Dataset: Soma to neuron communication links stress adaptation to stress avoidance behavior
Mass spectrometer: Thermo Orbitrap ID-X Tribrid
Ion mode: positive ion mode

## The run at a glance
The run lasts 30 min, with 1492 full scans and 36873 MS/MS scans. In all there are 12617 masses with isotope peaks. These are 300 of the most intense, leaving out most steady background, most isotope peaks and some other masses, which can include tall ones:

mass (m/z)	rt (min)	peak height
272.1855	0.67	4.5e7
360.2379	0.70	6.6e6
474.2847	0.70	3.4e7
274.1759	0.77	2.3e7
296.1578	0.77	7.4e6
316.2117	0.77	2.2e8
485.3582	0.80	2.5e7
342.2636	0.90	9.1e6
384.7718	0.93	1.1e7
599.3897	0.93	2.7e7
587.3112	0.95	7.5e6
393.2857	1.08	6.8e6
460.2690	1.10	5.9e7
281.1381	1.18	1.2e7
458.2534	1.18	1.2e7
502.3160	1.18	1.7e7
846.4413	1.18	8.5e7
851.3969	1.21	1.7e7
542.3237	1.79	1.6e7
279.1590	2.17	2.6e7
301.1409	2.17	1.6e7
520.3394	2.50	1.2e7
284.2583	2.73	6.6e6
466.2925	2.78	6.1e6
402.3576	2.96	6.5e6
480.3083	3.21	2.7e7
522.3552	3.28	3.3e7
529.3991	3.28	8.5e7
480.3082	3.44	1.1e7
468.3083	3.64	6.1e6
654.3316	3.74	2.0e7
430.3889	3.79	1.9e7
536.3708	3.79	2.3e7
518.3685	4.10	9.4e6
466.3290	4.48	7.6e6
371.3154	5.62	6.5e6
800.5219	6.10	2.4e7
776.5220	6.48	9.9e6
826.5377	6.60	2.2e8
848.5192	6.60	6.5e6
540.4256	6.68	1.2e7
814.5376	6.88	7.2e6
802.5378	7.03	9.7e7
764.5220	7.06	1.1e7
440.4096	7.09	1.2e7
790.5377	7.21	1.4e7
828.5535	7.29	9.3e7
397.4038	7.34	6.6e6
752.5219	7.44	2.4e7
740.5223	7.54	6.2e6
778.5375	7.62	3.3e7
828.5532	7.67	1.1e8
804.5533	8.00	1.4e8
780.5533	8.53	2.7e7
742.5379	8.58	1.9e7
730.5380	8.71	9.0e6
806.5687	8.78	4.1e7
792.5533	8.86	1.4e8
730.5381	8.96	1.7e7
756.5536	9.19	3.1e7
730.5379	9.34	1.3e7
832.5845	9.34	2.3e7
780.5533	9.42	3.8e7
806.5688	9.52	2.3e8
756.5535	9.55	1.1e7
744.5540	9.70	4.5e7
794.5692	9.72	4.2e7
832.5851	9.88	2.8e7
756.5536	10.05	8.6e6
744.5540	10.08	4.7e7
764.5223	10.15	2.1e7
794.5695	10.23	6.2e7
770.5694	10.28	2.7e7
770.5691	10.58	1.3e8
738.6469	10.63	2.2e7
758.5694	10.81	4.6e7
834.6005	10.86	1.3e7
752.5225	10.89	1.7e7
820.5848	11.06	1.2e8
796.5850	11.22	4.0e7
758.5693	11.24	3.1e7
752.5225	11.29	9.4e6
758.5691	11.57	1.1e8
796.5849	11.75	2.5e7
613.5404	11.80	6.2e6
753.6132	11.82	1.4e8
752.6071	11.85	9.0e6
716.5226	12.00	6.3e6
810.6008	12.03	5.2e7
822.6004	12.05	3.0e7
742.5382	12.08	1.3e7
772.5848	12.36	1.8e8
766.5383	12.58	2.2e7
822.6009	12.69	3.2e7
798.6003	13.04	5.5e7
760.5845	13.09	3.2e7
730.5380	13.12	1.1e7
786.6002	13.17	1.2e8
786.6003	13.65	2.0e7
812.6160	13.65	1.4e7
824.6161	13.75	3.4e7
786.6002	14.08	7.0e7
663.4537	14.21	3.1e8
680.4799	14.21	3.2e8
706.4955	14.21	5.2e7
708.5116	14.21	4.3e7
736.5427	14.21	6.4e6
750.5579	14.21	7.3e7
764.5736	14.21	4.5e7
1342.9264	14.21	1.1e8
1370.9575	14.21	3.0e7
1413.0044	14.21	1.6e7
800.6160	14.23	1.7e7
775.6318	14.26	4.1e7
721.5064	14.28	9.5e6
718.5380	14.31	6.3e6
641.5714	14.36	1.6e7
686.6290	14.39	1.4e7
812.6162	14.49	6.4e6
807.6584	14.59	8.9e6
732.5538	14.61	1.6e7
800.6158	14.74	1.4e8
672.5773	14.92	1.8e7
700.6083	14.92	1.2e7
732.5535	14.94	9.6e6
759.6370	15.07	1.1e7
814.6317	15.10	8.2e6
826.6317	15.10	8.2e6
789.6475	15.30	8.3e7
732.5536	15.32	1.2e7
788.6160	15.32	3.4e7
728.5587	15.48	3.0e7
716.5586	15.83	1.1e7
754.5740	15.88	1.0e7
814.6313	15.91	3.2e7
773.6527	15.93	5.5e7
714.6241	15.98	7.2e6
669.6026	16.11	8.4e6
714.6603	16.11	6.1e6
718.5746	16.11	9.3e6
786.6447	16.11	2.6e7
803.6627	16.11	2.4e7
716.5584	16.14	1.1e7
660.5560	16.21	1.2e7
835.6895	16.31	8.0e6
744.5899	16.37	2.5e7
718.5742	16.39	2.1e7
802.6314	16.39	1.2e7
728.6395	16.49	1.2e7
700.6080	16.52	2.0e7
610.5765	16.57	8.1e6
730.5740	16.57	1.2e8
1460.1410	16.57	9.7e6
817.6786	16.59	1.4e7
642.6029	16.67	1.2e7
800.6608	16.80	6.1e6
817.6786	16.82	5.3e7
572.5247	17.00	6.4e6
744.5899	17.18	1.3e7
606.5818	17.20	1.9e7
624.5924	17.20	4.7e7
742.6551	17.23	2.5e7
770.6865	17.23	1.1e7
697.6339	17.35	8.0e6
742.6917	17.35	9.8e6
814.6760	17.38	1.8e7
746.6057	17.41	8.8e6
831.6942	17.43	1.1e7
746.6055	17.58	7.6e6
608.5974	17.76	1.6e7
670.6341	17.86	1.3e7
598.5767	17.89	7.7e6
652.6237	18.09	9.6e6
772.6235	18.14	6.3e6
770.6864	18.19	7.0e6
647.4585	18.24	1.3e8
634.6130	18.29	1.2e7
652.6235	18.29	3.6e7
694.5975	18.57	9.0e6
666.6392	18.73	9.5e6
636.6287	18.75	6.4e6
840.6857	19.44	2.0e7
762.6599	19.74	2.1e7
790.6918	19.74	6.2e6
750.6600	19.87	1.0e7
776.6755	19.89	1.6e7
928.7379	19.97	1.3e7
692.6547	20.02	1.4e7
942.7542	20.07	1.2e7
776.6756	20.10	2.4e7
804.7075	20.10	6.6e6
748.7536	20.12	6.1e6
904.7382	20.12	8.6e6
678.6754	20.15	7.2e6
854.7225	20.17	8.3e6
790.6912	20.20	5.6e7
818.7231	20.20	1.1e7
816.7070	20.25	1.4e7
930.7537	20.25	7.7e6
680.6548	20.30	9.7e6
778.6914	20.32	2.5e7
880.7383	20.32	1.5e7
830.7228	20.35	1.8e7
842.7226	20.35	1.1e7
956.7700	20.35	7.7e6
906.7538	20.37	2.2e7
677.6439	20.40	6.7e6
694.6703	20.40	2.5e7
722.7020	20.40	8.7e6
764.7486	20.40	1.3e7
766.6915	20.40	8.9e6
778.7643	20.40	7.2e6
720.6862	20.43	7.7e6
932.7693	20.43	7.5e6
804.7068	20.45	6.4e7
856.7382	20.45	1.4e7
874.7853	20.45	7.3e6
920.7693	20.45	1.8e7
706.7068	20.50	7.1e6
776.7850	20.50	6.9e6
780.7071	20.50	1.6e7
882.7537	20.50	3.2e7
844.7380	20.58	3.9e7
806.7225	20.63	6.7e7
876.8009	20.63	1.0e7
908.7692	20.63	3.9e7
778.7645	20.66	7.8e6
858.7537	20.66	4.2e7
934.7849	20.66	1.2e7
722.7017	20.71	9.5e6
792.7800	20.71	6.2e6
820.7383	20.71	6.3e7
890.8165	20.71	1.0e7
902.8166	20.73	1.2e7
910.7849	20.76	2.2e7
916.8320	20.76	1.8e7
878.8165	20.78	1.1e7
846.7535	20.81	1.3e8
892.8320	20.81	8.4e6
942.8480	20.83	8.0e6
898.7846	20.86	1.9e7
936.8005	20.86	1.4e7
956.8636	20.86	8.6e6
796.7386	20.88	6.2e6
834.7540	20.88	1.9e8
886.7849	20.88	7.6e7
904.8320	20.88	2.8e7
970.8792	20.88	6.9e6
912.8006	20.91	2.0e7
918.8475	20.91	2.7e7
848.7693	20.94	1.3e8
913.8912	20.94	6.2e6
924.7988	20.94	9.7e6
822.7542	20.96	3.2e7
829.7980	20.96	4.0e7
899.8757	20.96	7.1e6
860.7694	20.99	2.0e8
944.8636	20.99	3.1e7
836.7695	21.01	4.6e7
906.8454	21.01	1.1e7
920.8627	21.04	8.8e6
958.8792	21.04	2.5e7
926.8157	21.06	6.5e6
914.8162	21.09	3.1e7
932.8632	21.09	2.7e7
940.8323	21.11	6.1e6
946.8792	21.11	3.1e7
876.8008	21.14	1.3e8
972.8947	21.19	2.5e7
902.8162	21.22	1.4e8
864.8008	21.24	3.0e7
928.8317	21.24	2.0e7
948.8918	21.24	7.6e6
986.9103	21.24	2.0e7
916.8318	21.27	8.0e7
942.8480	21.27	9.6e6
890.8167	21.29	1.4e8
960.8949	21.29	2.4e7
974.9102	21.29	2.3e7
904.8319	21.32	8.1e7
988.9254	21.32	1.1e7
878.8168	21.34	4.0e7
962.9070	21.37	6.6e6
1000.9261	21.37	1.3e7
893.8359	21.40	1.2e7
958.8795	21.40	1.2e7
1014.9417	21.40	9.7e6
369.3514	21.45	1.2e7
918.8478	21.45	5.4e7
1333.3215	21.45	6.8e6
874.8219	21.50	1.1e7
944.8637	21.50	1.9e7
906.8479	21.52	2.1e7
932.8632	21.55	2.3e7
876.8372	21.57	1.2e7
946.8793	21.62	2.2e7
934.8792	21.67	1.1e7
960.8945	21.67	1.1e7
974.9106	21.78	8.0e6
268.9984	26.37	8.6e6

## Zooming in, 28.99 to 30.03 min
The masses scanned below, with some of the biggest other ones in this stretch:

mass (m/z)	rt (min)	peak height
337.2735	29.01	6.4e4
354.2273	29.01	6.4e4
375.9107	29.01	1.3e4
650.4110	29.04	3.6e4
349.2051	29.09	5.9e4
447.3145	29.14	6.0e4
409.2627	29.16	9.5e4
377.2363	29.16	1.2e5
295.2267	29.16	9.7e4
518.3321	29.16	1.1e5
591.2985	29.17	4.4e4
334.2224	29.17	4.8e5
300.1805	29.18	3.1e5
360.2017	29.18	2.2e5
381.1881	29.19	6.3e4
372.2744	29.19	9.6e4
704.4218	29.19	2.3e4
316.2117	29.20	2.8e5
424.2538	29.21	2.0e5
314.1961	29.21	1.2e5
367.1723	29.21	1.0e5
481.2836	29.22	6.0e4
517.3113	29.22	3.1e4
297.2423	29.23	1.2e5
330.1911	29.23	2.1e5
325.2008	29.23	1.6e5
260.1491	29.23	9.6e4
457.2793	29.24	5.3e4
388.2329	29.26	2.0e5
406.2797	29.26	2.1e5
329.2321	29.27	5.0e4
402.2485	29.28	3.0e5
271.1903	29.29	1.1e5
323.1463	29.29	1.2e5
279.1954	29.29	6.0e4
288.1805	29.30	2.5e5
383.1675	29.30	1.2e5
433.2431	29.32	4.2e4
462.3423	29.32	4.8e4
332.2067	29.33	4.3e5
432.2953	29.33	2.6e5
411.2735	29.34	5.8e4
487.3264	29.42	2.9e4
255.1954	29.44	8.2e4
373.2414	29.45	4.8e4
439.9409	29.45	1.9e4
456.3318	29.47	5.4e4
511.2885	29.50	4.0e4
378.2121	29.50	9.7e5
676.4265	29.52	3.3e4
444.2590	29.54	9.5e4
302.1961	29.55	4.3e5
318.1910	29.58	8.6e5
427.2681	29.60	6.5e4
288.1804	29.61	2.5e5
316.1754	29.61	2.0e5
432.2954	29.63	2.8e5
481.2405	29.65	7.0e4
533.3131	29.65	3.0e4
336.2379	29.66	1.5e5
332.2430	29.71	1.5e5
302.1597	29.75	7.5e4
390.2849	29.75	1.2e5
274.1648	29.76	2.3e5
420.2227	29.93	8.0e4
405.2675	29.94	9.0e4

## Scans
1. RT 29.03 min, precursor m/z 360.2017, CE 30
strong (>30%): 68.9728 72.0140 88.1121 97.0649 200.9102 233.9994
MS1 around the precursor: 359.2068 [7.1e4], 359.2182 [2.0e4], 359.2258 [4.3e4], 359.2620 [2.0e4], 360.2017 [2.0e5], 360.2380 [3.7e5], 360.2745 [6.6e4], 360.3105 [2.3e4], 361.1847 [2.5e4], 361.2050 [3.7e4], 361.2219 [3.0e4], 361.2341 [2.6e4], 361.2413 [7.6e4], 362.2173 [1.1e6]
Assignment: Tentative composition C17H30NO7+. This scan alone may not settle the call. Much of the strong signal is not assigned to this ion. The spectrum may be mixed.

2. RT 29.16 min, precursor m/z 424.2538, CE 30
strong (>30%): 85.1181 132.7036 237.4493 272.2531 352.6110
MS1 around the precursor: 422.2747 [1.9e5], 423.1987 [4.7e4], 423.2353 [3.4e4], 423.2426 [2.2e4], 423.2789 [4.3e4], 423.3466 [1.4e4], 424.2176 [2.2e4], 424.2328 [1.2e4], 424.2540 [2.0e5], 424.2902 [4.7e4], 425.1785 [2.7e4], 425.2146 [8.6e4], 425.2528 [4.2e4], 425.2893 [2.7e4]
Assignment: Tentative composition C19H38NO9+. This ion alone may not settle the call. Much of the strong signal is not assigned to this ion.

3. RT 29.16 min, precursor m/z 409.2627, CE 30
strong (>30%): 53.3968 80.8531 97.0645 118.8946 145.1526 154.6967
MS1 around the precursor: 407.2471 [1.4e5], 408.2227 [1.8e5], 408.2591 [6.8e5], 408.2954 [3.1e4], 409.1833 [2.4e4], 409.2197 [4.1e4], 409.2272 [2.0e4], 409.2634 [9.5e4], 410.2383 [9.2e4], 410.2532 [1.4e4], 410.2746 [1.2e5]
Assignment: The ion is C19H38NO8+. What was isolated is the M+1 isotope of that ion.

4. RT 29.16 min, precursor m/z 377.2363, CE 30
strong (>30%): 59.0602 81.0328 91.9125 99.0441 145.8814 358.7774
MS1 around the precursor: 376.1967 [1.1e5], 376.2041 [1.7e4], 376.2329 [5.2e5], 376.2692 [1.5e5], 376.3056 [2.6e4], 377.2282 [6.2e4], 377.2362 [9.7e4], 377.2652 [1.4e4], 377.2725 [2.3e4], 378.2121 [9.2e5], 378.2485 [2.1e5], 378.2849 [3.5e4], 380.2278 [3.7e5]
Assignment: Tentative composition C18H34NO7+. What was isolated is the M+1 isotope of that ion. The spectrum may be mixed.

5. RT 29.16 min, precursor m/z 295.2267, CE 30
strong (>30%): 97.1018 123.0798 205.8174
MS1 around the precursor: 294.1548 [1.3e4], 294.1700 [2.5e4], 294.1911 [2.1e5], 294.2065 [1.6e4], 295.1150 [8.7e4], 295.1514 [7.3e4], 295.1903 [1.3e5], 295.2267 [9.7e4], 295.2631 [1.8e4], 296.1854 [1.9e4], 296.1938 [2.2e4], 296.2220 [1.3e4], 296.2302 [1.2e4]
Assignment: Tentative composition C18H31O3+. The spectrum may be mixed.
Structure candidates for C18H30O3 [M+H]+, most likely first: 3-tetradec-2-enyloxolane-2,5-dione, CCCCCCCCCCCC=CCC1CC(=O)OC1=O 12%; something else 88%
Peak assignments: 123.0798 = C8H11O+; 97.1018 = C7H13+

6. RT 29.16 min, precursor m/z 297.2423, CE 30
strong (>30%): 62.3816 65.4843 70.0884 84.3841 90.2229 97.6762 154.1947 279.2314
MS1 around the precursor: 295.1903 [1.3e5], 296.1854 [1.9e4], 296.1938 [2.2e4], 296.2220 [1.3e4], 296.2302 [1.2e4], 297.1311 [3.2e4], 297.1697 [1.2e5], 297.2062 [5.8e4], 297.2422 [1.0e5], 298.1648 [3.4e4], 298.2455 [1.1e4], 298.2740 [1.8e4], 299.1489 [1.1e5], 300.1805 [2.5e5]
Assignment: Likely formula C18H32O3 ([M+H]+, ion C18H33O3+). Much of the strong signal is not assigned to this ion. The spectrum may be mixed.

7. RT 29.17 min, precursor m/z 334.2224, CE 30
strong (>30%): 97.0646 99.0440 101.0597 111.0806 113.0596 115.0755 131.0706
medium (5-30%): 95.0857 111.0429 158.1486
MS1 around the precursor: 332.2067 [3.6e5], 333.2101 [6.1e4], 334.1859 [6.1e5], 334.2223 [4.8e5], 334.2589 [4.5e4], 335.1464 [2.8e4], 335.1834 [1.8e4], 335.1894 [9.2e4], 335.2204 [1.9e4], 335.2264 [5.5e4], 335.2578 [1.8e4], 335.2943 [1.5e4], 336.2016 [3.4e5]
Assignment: Likely formula C16H28O6 ([M+NH4]+, ion C16H32NO6+). The spectrum may be mixed.
Peak assignments: 131.0706 = C6H11O3+; 115.0755 = C6H11O2+; 113.0596 = C6H9O2+; 111.0806 = C7H11O+; 111.0429 = C6H7O2+; 101.0597 = C5H9O2+; 99.0440 = C5H7O2+; 97.0646 = C6H9O+; 95.0857 = C7H11+

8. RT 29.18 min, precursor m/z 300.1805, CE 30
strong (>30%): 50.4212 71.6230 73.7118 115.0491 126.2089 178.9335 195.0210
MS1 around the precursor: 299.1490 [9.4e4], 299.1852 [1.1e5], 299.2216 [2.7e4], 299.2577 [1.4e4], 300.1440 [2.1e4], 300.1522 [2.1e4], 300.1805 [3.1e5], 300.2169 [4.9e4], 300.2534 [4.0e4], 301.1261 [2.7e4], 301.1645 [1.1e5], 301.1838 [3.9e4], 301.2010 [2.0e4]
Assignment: Tentative composition C15H26NO5+. Much of the strong signal is not assigned to this ion.

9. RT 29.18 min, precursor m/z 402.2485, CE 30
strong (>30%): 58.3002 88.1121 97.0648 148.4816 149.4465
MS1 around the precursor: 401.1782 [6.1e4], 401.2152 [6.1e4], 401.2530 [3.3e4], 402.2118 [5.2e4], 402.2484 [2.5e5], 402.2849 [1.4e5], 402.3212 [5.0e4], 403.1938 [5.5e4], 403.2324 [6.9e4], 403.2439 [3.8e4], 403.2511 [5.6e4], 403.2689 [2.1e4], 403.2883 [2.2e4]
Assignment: Tentative composition C20H36NO7+. This ion alone may not settle the call. The spectrum may be mixed.
Peak assignments: 97.0648 = C6H9O+; 88.1121 = C5H14N+

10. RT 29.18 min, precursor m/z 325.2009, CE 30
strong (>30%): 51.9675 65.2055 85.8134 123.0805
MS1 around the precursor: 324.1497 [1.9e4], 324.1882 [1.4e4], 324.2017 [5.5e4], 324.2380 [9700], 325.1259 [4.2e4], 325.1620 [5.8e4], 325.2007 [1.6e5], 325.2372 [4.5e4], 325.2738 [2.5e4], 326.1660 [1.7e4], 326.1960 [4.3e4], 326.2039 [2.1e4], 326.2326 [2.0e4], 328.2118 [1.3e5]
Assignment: The ion is C18H29O5+. This scan alone may not settle the call. The spectrum may be mixed.

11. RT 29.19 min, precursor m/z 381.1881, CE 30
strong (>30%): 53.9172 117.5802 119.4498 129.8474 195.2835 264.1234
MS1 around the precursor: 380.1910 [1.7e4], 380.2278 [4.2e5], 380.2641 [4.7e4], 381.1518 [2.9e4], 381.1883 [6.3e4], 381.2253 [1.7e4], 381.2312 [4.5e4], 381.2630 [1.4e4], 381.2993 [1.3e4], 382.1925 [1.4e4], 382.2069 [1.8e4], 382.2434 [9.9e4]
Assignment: Tentative composition C18H30NaO7+. This ion alone may not settle the call. Much of the strong signal is not assigned to this ion. The spectrum may be mixed.

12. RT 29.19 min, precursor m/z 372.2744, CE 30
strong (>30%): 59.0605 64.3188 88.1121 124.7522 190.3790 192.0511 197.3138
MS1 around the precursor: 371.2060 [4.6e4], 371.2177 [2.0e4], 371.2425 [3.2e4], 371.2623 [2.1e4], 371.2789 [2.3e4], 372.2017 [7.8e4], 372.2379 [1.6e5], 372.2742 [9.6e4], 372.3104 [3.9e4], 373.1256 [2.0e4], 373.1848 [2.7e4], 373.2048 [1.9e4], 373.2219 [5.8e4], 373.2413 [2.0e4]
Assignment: Tentative composition C20H38NO5+. Much of the strong signal is not assigned to this ion. The spectrum may be mixed.

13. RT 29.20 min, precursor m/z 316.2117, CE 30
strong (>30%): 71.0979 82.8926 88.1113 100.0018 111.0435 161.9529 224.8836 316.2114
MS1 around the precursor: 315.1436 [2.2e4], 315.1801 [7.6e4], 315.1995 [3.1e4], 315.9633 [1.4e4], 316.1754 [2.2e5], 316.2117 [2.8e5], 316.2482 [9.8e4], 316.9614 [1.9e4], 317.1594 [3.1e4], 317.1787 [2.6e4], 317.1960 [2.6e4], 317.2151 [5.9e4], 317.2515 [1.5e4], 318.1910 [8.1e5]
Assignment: Tentative composition C16H30NO5+. This scan alone may not settle the call. The spectrum may be mixed.

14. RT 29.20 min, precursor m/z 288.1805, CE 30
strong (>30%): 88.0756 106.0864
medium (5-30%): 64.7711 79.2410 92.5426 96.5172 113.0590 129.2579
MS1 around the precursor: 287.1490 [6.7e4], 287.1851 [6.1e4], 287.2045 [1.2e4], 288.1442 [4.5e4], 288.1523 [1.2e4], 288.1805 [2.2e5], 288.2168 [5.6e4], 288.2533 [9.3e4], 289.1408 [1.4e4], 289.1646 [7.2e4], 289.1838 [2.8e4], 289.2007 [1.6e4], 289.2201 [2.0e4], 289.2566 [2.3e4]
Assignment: The ion is C14H26NO5+.
Peak assignments: 113.0590 = C6H9O2+; 106.0864 = C4H12NO2+; 88.0756 = C4H10NO+

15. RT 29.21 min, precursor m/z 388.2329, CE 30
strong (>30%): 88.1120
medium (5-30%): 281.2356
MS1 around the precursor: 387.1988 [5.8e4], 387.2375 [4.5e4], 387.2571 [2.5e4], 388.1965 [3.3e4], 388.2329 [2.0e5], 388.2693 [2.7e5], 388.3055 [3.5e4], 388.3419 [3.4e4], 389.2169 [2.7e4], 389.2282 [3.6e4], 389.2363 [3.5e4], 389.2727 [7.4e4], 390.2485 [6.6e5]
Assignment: Tentative composition C19H34NO7+. This scan alone may not settle the call. The spectrum may be mixed.
Peak assignments: 88.1120 = C5H14N+

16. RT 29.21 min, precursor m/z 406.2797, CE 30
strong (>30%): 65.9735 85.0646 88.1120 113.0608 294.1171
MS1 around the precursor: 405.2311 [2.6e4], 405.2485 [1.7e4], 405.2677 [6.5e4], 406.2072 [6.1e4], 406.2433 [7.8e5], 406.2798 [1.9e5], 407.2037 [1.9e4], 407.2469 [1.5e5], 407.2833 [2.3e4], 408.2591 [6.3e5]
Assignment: Tentative composition C20H40NO7+. This scan alone may not settle the call. The spectrum may be mixed.

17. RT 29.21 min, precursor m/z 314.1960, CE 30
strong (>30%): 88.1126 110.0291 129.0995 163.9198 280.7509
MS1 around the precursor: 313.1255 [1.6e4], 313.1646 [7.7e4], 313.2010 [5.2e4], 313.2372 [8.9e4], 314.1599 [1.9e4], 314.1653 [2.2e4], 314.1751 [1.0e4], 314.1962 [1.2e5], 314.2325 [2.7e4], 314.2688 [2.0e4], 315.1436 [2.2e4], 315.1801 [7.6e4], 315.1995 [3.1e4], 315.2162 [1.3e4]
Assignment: Tentative composition C16H28NO5+. This ion alone may not settle the call. Much of the strong signal is not assigned to this ion.

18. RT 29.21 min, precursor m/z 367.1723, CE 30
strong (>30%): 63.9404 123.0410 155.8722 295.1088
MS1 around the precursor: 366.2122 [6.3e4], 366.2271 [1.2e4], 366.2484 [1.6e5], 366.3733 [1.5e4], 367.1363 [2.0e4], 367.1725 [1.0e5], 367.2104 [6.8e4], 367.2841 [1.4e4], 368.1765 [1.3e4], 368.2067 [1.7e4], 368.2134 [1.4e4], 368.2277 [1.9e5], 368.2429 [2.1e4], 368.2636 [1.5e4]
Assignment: Tentative composition C17H28NaO7+. This ion alone may not settle the call. Much of the strong signal is not assigned to this ion. The spectrum may be mixed.

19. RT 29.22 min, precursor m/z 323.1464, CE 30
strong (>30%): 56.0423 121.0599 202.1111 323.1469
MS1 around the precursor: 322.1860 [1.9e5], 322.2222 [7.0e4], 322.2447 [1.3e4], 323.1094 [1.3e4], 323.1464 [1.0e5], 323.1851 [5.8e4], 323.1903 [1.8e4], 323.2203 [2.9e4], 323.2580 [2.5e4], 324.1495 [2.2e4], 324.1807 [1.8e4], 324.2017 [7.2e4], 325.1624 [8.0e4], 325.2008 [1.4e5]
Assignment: The ion is C15H24NaO6+. This ion alone may not settle the call. Much of the strong signal is not assigned to this ion. The spectrum may be mixed.

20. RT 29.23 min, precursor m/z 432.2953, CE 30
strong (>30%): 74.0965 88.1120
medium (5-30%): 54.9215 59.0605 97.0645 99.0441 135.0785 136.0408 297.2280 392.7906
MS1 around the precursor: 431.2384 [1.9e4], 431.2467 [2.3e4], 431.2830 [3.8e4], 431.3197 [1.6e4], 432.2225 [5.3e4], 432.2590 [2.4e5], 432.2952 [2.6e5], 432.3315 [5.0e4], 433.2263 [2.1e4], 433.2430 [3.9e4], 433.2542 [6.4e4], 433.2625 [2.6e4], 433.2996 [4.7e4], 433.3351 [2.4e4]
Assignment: Small ions: 99.0441 C5H7O2+, 97.0645 C6H9O+, 88.1120 C5H14N+, 74.0965 C4H12N+, 59.0605 C2H7N2+. The spectrum may be mixed.

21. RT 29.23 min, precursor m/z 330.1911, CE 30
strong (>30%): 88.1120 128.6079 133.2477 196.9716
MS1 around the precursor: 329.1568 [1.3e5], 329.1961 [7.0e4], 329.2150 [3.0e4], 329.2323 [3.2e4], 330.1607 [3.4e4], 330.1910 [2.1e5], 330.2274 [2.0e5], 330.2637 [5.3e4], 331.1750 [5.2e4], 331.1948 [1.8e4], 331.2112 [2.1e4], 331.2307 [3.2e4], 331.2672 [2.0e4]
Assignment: Tentative composition C16H28NO6+. This scan alone may not settle the call. Much of the strong signal is not assigned to this ion. The spectrum may be mixed.

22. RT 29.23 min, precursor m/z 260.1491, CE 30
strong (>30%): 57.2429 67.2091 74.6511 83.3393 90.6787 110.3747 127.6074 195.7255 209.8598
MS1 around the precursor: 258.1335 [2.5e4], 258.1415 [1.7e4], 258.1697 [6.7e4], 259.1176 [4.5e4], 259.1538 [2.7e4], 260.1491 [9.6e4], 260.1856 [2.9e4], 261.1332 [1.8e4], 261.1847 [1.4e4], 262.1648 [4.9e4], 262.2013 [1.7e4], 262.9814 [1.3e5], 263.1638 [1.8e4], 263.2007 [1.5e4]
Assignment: The ion is C12H22NO5+. This scan alone may not settle the call. Much of the strong signal is not assigned to this ion.

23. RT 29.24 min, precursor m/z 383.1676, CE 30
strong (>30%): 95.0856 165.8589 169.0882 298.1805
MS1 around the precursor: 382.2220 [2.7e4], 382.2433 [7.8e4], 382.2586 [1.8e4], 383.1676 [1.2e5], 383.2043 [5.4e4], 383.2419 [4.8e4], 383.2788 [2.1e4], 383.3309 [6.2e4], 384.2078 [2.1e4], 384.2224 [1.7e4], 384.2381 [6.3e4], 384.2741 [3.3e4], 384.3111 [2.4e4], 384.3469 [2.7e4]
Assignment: The ion is C17H28NaO8+. This ion alone may not settle the call. The spectrum may be mixed.

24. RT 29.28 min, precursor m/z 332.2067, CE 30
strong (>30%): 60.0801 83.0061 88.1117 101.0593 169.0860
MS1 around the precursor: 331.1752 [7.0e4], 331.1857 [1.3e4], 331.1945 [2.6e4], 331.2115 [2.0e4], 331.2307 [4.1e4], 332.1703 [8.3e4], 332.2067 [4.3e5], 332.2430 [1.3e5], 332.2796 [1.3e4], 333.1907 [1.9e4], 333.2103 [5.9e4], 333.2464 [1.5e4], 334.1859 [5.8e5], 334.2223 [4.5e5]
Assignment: The ion is C16H30NO6+.
Peak assignments: 169.0860 = C9H13O3+; 101.0593 = C5H9O2+; 88.1117 = C5H14N+; 60.0801 = C3H10N+

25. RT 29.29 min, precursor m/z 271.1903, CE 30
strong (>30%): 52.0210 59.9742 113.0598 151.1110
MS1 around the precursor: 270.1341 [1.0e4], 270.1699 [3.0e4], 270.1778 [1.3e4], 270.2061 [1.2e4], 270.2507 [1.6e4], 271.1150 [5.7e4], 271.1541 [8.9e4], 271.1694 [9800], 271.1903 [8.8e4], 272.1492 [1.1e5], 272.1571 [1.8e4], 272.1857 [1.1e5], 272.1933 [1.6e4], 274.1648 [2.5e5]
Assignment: The ion is C15H27O4+.
Structure candidates for C15H26O4 [M+H]+, most likely first: diethyl 2-butan-2-yl-2-[(E)-but-1-enyl]propanedioate, CCC=CC(C(=O)OCC)(C(=O)OCC)C(C)CC 15%; diethyl 2-[(E)-hept-1-enyl]-2-methylpropanedioate, CCCCCC=CC(C)(C(=O)OCC)C(=O)OCC 4%; diethyl 2-pentan-2-yl-2-prop-2-enylpropanedioate, C=CCC(C(=O)OCC)(C(=O)OCC)C(C)CCC 4%; something else 77%
Peak assignments: 151.1110 = C10H15O+; 113.0598 = C6H9O2+

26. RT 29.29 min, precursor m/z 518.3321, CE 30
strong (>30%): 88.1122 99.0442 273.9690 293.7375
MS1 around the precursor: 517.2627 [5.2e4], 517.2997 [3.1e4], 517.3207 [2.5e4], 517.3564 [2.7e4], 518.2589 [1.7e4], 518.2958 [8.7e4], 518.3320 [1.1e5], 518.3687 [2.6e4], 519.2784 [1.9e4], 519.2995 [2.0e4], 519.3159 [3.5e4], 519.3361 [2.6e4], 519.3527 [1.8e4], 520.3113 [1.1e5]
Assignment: Tentative composition C26H48NO9+. The spectrum may be mixed.
Peak assignments: 99.0442 = C5H7O2+; 88.1122 = C5H14N+

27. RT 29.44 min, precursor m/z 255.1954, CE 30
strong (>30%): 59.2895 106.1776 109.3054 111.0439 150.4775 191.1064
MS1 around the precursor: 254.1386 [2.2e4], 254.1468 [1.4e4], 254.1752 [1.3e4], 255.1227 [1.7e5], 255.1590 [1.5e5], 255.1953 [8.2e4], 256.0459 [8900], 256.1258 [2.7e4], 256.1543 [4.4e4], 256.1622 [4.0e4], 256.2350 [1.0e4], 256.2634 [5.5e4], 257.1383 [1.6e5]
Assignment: The ion is C15H27O3+. This scan alone may not settle the call. Much of the strong signal is not assigned to this ion. The spectrum may be mixed.

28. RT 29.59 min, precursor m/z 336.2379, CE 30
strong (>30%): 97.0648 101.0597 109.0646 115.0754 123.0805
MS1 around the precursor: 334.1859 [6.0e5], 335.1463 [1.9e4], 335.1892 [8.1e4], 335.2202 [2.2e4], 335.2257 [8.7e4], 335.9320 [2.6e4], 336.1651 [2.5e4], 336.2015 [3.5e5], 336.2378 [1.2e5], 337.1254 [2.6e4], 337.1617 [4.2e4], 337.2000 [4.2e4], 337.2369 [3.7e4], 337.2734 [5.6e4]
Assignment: The ion is C16H34NO6+.
Peak assignments: 123.0805 = C8H11O+; 115.0754 = C6H11O2+; 109.0646 = C7H9O+; 101.0597 = C5H9O2+; 97.0648 = C6H9O+

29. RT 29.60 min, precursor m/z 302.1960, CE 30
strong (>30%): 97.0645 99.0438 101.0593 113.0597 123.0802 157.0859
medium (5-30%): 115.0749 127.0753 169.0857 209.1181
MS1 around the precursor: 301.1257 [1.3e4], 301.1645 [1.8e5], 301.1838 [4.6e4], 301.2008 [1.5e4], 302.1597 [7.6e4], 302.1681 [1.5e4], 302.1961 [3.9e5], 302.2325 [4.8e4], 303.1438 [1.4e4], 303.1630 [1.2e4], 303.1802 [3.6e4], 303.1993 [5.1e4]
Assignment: The ion is C15H28NO5+.
Peak assignments: 169.0857 = C9H13O3+; 157.0859 = C8H13O3+; 127.0753 = C7H11O2+; 123.0802 = C8H11O+; 115.0749 = C6H11O2+; 113.0597 = C6H9O2+; 101.0593 = C5H9O2+; 99.0438 = C5H7O2+; 97.0645 = C6H9O+

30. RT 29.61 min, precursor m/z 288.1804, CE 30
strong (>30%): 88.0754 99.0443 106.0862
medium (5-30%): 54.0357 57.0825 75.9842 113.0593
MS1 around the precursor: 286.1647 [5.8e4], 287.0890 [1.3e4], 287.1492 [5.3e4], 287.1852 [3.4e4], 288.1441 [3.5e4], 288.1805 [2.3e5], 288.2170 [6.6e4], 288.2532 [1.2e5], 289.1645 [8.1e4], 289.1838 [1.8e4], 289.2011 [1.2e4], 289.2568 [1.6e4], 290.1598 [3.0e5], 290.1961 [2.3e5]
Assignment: The ion is C14H26NO5+.
Peak assignments: 113.0593 = C6H9O2+; 106.0862 = C4H12NO2+; 99.0443 = C5H7O2+; 88.0754 = C4H10NO+

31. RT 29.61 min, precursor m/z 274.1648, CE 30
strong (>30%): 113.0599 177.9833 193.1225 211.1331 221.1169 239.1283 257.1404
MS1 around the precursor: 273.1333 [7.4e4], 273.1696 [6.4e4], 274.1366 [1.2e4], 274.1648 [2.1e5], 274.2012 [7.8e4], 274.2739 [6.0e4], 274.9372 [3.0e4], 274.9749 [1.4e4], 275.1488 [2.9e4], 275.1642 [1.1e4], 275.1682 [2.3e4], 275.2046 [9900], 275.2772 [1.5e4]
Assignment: Likely formula C13H20O5 ([M+NH4]+, ion C13H24NO5+).
Peak assignments: 239.1283 = C13H19O4+; 221.1169 = C13H17O3+; 211.1331 = C12H19O3+; 193.1225 = C12H17O2+; 113.0599 = C6H9O2+

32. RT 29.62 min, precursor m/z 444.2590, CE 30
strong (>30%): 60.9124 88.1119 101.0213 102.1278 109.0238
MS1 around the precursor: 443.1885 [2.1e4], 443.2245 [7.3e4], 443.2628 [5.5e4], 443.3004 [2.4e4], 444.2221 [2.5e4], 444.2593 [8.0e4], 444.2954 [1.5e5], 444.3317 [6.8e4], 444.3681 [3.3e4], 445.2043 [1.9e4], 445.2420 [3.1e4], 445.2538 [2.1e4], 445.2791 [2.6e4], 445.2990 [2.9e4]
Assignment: Tentative composition C22H38NO8+. The spectrum may be mixed.
Peak assignments: 102.1278 = C6H16N+; 88.1119 = C5H14N+

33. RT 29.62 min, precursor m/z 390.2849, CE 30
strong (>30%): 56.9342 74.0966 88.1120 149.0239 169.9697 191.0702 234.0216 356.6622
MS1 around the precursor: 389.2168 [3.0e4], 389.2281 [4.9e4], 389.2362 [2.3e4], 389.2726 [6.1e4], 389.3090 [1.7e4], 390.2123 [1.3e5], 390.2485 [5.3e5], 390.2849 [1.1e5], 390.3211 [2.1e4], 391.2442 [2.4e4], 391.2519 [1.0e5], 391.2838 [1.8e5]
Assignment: The ion is C20H40NO6+. This ion alone may not settle the call.
Peak assignments: 191.0702 = C11H11O3+; 149.0239 = C8H5O3+; 88.1120 = C5H14N+; 74.0966 = C4H12N+

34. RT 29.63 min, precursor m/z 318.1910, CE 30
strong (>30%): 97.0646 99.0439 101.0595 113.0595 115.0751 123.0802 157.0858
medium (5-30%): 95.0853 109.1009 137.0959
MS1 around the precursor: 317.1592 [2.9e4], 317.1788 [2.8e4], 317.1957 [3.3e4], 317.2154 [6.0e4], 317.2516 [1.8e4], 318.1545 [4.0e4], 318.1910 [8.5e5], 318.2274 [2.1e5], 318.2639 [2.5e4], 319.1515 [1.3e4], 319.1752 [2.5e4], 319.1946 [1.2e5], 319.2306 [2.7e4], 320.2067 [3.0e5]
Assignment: The ion is C15H28NO6+.
Peak assignments: 157.0858 = C8H13O3+; 137.0959 = C9H13O+; 123.0802 = C8H11O+; 115.0751 = C6H11O2+; 113.0595 = C6H9O2+; 109.1009 = C8H13+; 101.0595 = C5H9O2+; 99.0439 = C5H7O2+; 97.0646 = C6H9O+; 95.0853 = C7H11+

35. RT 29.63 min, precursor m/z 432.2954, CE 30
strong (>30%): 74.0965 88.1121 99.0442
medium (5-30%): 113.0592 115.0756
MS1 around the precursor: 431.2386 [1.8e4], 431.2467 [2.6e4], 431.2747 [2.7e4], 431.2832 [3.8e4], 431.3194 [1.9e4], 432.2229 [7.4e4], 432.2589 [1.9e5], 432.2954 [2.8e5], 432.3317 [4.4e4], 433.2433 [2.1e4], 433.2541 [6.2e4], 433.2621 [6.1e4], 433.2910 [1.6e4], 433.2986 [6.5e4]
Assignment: The ion is C22H42NO7+.
Peak assignments: 115.0756 = C6H11O2+; 113.0592 = C6H9O2+; 99.0442 = C5H7O2+; 88.1121 = C5H14N+; 74.0965 = C4H12N+

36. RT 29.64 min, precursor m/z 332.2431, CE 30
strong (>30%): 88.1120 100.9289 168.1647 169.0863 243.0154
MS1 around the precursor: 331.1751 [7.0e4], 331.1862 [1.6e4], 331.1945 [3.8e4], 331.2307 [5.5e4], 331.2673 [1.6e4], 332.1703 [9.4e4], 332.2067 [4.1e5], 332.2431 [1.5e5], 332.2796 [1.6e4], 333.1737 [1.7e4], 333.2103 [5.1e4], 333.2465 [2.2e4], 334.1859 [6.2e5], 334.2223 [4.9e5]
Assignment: The ion is C17H34NO5+.
Peak assignments: 169.0863 = C9H13O3+; 88.1120 = C5H14N+

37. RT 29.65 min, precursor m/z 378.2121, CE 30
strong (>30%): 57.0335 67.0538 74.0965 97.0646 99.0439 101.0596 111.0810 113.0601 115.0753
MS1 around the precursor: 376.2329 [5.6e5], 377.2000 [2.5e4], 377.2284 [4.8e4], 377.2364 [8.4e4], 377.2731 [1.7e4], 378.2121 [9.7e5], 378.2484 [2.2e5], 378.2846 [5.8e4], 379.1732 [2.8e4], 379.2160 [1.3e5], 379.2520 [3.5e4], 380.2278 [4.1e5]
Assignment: The ion is C17H32NO8+.
Peak assignments: 115.0753 = C6H11O2+; 113.0601 = C6H9O2+; 111.0810 = C7H11O+; 101.0596 = C5H9O2+; 99.0439 = C5H7O2+; 97.0646 = C6H9O+; 67.0538 = C5H7+; 57.0335 = C3H5O+

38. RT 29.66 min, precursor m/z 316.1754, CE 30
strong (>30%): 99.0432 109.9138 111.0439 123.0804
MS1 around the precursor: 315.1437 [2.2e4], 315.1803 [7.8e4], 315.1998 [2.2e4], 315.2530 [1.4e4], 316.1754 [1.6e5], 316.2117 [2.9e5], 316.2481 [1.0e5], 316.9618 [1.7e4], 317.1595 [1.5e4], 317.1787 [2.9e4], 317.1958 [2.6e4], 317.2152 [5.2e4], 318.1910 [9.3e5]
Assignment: The ion is C15H26NO6+.
Structure candidates for C15H22O6 [M+NH4]+, most likely first: CC1=CCC2(C(O)C1O)C1C(C)COC(=O)C1OC2(C)O 10%; something else 90%
Peak assignments: 123.0804 = C8H11O+; 111.0439 = C6H7O2+; 99.0432 = C5H7O2+

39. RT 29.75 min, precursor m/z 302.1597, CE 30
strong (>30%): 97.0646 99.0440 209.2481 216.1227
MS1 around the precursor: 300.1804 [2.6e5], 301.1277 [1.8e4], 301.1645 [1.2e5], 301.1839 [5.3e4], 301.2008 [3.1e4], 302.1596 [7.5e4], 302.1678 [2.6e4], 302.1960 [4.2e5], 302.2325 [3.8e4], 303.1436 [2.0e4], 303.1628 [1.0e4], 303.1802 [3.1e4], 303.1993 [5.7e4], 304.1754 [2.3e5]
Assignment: The ion is C14H24NO6+.
Peak assignments: 216.1227 = C10H18NO4+; 99.0440 = C5H7O2+; 97.0646 = C6H9O+

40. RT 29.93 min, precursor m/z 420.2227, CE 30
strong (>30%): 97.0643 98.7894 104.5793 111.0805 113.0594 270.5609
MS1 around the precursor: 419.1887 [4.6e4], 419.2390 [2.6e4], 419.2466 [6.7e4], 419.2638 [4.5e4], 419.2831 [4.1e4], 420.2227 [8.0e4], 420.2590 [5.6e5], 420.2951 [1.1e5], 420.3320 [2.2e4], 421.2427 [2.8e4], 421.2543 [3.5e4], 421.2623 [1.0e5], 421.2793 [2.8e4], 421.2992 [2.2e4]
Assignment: Tentative composition C19H34NO9+. The spectrum may be mixed.
Peak assignments: 113.0594 = C6H9O2+; 111.0805 = C7H11O+; 97.0643 = C6H9O+

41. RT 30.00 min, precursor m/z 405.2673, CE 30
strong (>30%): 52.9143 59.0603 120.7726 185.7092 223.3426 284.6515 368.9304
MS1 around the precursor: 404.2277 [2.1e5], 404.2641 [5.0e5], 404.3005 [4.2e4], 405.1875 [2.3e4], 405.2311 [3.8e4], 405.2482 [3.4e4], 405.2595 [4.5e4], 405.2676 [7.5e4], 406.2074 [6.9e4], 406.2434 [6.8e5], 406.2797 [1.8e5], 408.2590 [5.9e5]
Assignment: Tentative composition C20H38NO7+. What was isolated is the M+1 isotope of that ion. The spectrum may be mixed.

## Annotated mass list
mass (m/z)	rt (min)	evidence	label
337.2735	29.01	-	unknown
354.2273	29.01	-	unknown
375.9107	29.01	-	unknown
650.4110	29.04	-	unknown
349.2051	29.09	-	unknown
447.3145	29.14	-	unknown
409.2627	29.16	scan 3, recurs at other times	perhaps an isotope peak of C19H38NO8+ (perhaps background, or a peak's tail)
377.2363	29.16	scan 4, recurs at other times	perhaps an isotope peak of C18H34NO7+ (perhaps background, or a peak's tail)
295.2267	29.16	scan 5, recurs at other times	tentatively C18H31O3+ (the spectrum may be mixed) (perhaps background, or a peak's tail)
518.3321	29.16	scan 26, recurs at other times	tentatively C26H48NO9+ (the spectrum may be mixed) (perhaps background, or a peak's tail)
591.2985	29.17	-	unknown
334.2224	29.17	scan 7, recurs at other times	probably C16H28O6 [M+NH4]+ (the spectrum may be mixed) (perhaps background, or a peak's tail)
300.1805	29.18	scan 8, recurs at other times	tentatively C15H26NO5+ (the spectrum may be mixed) (perhaps background, or a peak's tail)
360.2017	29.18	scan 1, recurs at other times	tentatively C17H30NO7+ (the spectrum may be mixed) (perhaps background, or a peak's tail)
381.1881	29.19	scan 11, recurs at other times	tentatively C18H30NaO7+ (the spectrum may be mixed) (perhaps background, or a peak's tail)
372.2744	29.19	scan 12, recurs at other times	tentatively C20H38NO5+ (the spectrum may be mixed) (perhaps background, or a peak's tail)
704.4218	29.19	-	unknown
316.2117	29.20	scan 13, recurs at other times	tentatively C16H30NO5+ (the spectrum may be mixed) (perhaps background, or a peak's tail)
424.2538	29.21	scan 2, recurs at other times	tentatively C19H38NO9+ (the spectrum may be mixed) (perhaps background, or a peak's tail)
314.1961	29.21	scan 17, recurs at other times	tentatively C16H28NO5+ (the spectrum may be mixed) (perhaps background, or a peak's tail)
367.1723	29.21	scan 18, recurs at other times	tentatively C17H28NaO7+ (the spectrum may be mixed) (perhaps background, or a peak's tail)
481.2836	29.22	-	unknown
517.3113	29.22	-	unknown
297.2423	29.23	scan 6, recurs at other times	probably C18H32O3 [M+H]+ (the spectrum may be mixed) (perhaps background, or a peak's tail)
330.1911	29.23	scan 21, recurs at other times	tentatively C16H28NO6+ (the spectrum may be mixed) (perhaps background, or a peak's tail)
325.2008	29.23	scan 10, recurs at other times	probably C18H29O5+ (the spectrum may be mixed) (perhaps background, or a peak's tail)
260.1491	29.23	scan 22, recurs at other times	probably C12H22NO5+ (the spectrum may be mixed) (perhaps background, or a peak's tail)
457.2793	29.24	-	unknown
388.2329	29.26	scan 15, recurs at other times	tentatively C19H34NO7+ (the spectrum may be mixed) (perhaps background, or a peak's tail)
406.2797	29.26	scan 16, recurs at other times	tentatively C20H40NO7+ (the spectrum may be mixed) (perhaps background, or a peak's tail)
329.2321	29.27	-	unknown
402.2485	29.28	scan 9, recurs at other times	tentatively C20H36NO7+ (the spectrum may be mixed) (perhaps background, or a peak's tail)
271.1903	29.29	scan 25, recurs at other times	C15H27O4+ (perhaps background, or a peak's tail)
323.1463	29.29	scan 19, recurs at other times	probably C15H24NaO6+ (the spectrum may be mixed) (perhaps background, or a peak's tail)
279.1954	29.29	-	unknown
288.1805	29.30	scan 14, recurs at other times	C14H26NO5+ (perhaps background, or a peak's tail)
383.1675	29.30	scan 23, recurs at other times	probably C17H28NaO8+ (the spectrum may be mixed) (perhaps background, or a peak's tail)
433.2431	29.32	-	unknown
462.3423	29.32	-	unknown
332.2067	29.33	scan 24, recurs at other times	C16H30NO6+ (perhaps background, or a peak's tail)
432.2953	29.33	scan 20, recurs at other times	unknown (perhaps background, or a peak's tail)
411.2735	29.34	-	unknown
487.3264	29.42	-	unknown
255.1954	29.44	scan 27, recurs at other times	probably C15H27O3+ (the spectrum may be mixed) (perhaps background, or a peak's tail)
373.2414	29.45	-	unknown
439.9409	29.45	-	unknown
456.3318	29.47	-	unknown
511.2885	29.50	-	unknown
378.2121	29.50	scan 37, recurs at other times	C17H32NO8+ (perhaps background, or a peak's tail)
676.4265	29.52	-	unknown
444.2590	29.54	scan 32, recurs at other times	tentatively C22H38NO8+ (the spectrum may be mixed) (perhaps background, or a peak's tail)
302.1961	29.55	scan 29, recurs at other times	C15H28NO5+ (perhaps background, or a peak's tail)
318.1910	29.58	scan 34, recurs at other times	C15H28NO6+ (perhaps background, or a peak's tail)
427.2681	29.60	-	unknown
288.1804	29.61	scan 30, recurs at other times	C14H26NO5+ (perhaps background, or a peak's tail)
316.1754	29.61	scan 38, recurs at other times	C15H26NO6+ (perhaps background, or a peak's tail)
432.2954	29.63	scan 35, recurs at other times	C22H42NO7+ (perhaps background, or a peak's tail)
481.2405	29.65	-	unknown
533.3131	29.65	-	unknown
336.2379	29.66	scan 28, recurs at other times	C16H34NO6+ (perhaps background, or a peak's tail)
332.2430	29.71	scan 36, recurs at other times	C17H34NO5+ (perhaps background, or a peak's tail)
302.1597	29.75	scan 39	C14H24NO6+
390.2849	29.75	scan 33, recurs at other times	probably C20H40NO6+ (perhaps background, or a peak's tail)
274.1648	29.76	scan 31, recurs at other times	probably C13H20O5 [M+NH4]+ (perhaps background, or a peak's tail)
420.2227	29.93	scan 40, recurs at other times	tentatively C19H34NO9+ (the spectrum may be mixed) (perhaps background, or a peak's tail)
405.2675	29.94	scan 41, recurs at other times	perhaps an isotope peak of C20H38NO7+ (perhaps background, or a peak's tail)